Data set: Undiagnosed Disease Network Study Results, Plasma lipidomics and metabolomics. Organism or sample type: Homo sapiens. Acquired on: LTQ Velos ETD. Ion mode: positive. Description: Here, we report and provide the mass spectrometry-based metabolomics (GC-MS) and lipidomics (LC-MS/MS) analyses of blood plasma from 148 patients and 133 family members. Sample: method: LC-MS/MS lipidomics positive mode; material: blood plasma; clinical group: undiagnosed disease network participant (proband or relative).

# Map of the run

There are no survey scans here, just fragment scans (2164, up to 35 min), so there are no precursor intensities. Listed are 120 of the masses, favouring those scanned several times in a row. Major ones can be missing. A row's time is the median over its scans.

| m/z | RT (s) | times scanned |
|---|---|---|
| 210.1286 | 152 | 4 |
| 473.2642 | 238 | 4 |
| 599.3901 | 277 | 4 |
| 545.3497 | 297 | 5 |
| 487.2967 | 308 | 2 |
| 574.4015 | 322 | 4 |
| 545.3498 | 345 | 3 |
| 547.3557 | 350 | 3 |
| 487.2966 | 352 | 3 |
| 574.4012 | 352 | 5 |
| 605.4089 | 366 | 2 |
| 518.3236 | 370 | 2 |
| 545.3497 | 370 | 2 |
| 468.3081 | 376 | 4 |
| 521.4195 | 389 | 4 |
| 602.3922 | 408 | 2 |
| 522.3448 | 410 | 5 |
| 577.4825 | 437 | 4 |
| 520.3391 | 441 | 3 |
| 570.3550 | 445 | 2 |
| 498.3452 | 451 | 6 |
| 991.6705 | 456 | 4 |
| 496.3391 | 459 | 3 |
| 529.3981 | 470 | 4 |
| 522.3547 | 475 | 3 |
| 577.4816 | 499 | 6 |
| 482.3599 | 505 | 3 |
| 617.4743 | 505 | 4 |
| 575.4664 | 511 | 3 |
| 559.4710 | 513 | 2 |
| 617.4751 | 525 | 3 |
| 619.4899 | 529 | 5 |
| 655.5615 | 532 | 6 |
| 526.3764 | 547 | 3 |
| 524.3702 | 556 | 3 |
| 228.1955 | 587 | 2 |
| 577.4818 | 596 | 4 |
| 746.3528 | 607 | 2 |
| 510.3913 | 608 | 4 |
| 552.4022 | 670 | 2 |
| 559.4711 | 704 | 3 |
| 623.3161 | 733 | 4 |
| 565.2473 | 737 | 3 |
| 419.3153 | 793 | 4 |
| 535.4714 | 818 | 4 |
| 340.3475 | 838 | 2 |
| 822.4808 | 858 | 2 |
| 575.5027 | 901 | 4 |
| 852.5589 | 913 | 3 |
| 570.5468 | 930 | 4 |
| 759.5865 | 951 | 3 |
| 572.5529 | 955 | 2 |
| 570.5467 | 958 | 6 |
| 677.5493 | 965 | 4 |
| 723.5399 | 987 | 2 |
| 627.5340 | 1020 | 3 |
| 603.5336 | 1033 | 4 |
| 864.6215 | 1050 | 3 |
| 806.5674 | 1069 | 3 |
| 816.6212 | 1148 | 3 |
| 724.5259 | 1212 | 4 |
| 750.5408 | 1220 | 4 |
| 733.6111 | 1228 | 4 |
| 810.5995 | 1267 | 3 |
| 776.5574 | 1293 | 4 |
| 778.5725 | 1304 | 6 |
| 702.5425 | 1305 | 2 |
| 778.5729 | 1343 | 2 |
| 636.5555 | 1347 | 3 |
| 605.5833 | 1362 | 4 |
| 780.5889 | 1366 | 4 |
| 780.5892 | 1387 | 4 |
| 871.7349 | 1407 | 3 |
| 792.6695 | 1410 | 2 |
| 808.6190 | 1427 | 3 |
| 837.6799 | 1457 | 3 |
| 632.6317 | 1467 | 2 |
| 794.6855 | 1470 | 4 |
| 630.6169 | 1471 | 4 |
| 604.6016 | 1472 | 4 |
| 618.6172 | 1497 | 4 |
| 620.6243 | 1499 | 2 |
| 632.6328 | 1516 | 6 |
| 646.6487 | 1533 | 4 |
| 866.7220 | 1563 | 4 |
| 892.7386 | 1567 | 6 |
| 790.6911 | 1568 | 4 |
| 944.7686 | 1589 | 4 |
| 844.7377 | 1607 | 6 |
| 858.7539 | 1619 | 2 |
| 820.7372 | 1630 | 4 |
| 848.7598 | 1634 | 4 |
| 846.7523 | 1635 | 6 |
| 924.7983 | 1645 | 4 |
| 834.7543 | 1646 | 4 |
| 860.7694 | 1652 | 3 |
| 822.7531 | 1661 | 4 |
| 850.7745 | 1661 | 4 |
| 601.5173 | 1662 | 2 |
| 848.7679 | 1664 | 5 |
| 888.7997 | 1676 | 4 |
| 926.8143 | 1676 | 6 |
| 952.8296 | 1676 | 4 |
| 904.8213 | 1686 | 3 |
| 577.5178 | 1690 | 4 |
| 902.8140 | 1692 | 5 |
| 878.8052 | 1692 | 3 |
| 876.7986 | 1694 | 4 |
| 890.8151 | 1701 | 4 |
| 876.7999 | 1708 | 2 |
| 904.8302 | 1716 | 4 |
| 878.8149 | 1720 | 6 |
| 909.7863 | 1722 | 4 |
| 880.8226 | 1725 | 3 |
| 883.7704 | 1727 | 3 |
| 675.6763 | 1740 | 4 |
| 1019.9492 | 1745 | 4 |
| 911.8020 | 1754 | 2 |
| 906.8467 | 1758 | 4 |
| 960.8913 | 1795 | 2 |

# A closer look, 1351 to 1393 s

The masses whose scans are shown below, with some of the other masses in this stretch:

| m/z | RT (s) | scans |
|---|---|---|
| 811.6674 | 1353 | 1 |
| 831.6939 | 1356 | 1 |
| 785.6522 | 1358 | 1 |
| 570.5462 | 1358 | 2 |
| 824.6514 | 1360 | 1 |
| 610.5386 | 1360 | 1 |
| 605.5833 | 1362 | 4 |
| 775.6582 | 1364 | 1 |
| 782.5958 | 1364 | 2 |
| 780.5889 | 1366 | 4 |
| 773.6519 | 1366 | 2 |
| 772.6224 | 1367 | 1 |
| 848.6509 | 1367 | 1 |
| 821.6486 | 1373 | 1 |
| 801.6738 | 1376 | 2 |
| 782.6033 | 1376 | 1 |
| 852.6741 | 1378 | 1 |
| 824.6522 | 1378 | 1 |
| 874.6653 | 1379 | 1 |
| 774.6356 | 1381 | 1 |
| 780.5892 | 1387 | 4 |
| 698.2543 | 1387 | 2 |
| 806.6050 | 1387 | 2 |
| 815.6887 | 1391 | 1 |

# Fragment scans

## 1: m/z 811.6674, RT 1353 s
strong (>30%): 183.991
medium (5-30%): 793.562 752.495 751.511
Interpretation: A weak lead: SM 42:3;O2, C47H91N2O6P, [M+H]+. A better scan would help confirm this. Estimated probability 0.64.
Peak formulas, by exact mass: m/z 183.991 C7H5O4P+•

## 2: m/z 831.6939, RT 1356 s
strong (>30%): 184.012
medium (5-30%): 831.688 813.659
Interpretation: Ion formula probably C47H96N2O7P+. A better scan would help confirm this.

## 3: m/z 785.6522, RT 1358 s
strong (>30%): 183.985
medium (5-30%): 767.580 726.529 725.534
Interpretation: Ion formula probably C45H90N2O6P+. Some main peaks are unassigned, so the spectrum may be mixed.

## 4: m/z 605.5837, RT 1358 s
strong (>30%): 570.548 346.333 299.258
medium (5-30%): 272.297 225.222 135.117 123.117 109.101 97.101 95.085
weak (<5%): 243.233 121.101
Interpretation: Neutral losses: H2O + NH3 to 570.548. Small ions: 135.117 C10H15+, 123.117 C9H15+, 109.101 C8H13+, 97.101 C7H13+, 95.085 C7H11+.

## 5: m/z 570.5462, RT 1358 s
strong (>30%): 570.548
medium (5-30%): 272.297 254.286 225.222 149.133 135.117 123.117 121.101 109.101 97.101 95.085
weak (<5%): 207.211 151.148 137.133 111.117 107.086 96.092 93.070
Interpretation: Ion formula probably C35H72NO4+. A better scan would help confirm this. Estimated probability 0.70.
Peak formulas, by exact mass: m/z 570.548 precursor | m/z 225.222 C15H29O+ | m/z 207.211 C15H27+ | m/z 151.148 C11H19+ | m/z 149.133 C11H17+ | m/z 137.133 C10H17+ | m/z 135.117 C10H15+ | m/z 123.117 C9H15+ | m/z 121.101 C9H13+ | m/z 111.117 C8H15+ | m/z 109.101 C8H13+ | m/z 107.086 C8H11+ | m/z 97.101 C7H13+ | m/z 95.085 C7H11+ | m/z 93.070 C7H9+

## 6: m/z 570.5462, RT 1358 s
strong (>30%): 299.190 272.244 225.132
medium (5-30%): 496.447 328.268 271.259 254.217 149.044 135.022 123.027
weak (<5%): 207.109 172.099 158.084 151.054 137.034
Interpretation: Ion formula probably C35H72NO4+. A better scan would help confirm this. Some main peaks are unassigned, so the spectrum may be mixed.

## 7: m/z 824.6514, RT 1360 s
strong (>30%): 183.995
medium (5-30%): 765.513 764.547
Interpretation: Ion formula probably C48H91NO7P+. A better scan would help confirm this. Estimated probability 0.73.

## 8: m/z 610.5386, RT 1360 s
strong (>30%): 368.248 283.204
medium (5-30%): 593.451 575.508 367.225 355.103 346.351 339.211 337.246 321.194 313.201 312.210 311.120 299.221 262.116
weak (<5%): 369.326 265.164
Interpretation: Ion formula probably C37H72NO5+. A better scan would help confirm this.

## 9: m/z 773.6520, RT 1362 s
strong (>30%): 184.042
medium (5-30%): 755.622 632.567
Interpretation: Ion formula probably C44H90N2O6P+. A better scan would help confirm this.

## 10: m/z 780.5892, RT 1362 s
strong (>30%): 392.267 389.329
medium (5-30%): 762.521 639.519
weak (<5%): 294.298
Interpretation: Ion formula probably C45H83NO7P+.

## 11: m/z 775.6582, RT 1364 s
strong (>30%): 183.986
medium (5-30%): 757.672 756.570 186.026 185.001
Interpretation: Ion formula probably C44H90N2O6P+. The selected precursor is its M+2 isotope peak.

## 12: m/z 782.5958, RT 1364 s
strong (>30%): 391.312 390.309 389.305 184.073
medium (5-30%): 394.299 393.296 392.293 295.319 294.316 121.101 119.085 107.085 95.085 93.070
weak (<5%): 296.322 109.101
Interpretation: Ion formula probably C45H83NO7P+. The selected precursor is its M+2 isotope peak. Estimated probability 0.81.

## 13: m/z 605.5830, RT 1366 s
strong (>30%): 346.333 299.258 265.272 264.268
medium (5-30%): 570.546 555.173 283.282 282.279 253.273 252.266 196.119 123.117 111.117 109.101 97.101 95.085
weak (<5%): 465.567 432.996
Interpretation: Neutral losses: H2O + NH3 to 570.546. Small ions: 123.117 C9H15+, 111.117 C8H15+, 109.101 C8H13+, 97.101 C7H13+, 95.085 C7H11+.

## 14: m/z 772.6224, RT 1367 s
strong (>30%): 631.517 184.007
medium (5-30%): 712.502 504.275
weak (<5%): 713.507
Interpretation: Ion formula probably C44H87NO7P+. A better scan would help confirm this. Estimated probability 0.77.

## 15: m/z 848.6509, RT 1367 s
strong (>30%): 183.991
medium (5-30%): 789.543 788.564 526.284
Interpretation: Ion formula probably C50H91NO7P+. A better scan would help confirm this.

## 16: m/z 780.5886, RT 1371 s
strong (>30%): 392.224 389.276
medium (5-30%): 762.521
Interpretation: A weak lead: PE 40:3, C45H84NO8P, [M+H-H2O]+. A better scan would help confirm this. Estimated probability 0.69.
Peak formulas, by exact mass: m/z 392.224 C25H30NO3+

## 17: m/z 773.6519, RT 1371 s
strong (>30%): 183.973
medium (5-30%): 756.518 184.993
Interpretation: Ion formula probably C44H90N2O6P+. A better scan would help confirm this. Some main peaks are unassigned, so the spectrum may be mixed.

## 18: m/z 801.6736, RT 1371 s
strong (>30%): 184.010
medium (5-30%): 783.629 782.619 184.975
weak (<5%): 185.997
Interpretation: Ion formula probably C46H92N2O6P+. The selected precursor is its M+2 isotope peak.

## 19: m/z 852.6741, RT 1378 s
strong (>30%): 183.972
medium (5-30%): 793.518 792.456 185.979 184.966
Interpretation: Ion formula probably C50H93NO7P+. The selected precursor is its M+2 isotope peak.

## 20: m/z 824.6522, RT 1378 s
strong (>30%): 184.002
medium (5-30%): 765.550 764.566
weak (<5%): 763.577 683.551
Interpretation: Ion formula probably C48H91NO7P+. A better scan would help confirm this.

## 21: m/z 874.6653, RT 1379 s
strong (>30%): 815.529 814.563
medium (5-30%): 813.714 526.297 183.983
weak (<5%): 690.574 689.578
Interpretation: Ion formula probably C52H93NO7P+. A better scan would help confirm this. Some main peaks are unassigned, so the spectrum may be mixed.

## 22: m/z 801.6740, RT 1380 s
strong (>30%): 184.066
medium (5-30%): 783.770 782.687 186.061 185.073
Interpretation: A weak lead: SM 41:2;O2, C46H91N2O6P, [M+H]+. The selected precursor is its M+2 isotope peak. Estimated probability 0.61.

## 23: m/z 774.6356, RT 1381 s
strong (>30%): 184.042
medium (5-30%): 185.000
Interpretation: Ion formula probably C44H89NO7P+. A better scan would help confirm this.

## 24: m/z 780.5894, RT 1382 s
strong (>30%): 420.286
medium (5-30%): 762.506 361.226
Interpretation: A weak lead: PE 40:3, C45H84NO8P, [M+H-H2O]+. A better scan would help confirm this. Estimated probability 0.69.
Peak formulas, by exact mass: m/z 420.286 C21H43NO5P+ | m/z 361.226 C21H31NO4+•

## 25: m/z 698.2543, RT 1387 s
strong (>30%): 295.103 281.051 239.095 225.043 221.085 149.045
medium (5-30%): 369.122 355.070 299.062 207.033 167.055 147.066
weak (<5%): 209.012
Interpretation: Small ions: 149.045 C5H9O5+, 147.066 C6H11O4+.

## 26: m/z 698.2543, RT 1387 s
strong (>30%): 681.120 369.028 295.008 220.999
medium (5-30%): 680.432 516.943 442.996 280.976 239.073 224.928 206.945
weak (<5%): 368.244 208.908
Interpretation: Reads as siloxane background ion. A better scan would help confirm this. Estimated probability 0.93.

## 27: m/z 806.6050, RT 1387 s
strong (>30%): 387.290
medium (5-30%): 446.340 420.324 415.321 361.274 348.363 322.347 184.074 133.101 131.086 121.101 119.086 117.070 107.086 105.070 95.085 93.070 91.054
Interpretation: Ion formula C47H85NO7P+; adduct and structure open. Estimated probability 0.99. Likely class: Glycerophospholipids.
Peak formulas, by exact mass: m/z 446.340 C24H49NO4P+ | m/z 420.324 C22H47NO4P+ | m/z 415.321 C27H43O3+ | m/z 387.290 C25H39O3+ | m/z 361.274 C23H37O3+ | m/z 348.363 C24H46N+ | m/z 322.347 C22H44N+ | m/z 184.074 C5H15NO4P+ | m/z 133.101 C10H13+ | m/z 131.086 C10H11+ | m/z 121.101 C9H13+ | m/z 119.086 C9H11+ | m/z 117.070 C9H9+ | m/z 107.086 C8H11+ | m/z 105.070 C8H9+ | m/z 95.085 C7H11+ | m/z 93.070 C7H9+ | m/z 91.054 C7H7+

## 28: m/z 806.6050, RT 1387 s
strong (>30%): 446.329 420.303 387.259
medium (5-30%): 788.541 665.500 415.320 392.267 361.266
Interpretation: Ion formula C47H85NO7P+; adduct and structure open. A better scan would help confirm this.

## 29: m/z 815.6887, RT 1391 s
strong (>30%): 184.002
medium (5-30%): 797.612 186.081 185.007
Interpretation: Ion formula probably C47H94N2O6P+. The selected precursor is its M+2 isotope peak.

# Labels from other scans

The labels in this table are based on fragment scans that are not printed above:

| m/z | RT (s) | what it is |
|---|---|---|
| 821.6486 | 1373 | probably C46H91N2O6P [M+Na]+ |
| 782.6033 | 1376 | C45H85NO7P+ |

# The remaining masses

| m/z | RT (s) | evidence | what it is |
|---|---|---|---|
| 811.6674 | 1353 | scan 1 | tentatively SM 42:3;O2, C47H91N2O6P [M+H]+ |
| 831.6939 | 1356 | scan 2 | tentatively C47H96N2O7P+ |
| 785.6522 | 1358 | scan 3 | tentatively C45H90N2O6P+ (the spectrum may be mixed) |
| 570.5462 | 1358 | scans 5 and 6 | tentatively C35H72NO4+ |
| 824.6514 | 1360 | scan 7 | tentatively C48H91NO7P+ |
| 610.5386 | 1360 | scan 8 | tentatively C37H72NO5+ |
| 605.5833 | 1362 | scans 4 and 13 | not assigned |
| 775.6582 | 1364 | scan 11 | perhaps an isotope peak of C44H90N2O6P+ |
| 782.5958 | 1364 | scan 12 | perhaps an isotope peak of C45H83NO7P+ |
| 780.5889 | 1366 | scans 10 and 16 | tentatively PE 40:3, C45H84NO8P [M+H-H2O]+ |
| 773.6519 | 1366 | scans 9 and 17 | tentatively C44H90N2O6P+ |
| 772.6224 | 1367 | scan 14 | tentatively C44H87NO7P+ |
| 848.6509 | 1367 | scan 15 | tentatively C50H91NO7P+ |
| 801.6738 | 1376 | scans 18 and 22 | perhaps an isotope peak of C46H92N2O6P+ |
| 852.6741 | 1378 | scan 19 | perhaps an isotope peak of C50H93NO7P+ |
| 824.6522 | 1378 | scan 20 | tentatively C48H91NO7P+ |
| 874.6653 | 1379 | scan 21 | tentatively C52H93NO7P+ (the spectrum may be mixed) |
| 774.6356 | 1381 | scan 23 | tentatively C44H89NO7P+ |
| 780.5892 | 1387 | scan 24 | tentatively PE 40:3, C45H84NO8P [M+H-H2O]+ |
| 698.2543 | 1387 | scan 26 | probably a siloxane background ion |
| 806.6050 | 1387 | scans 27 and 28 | C47H85NO7P+ |
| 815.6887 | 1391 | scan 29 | perhaps an isotope peak of C47H94N2O6P+ |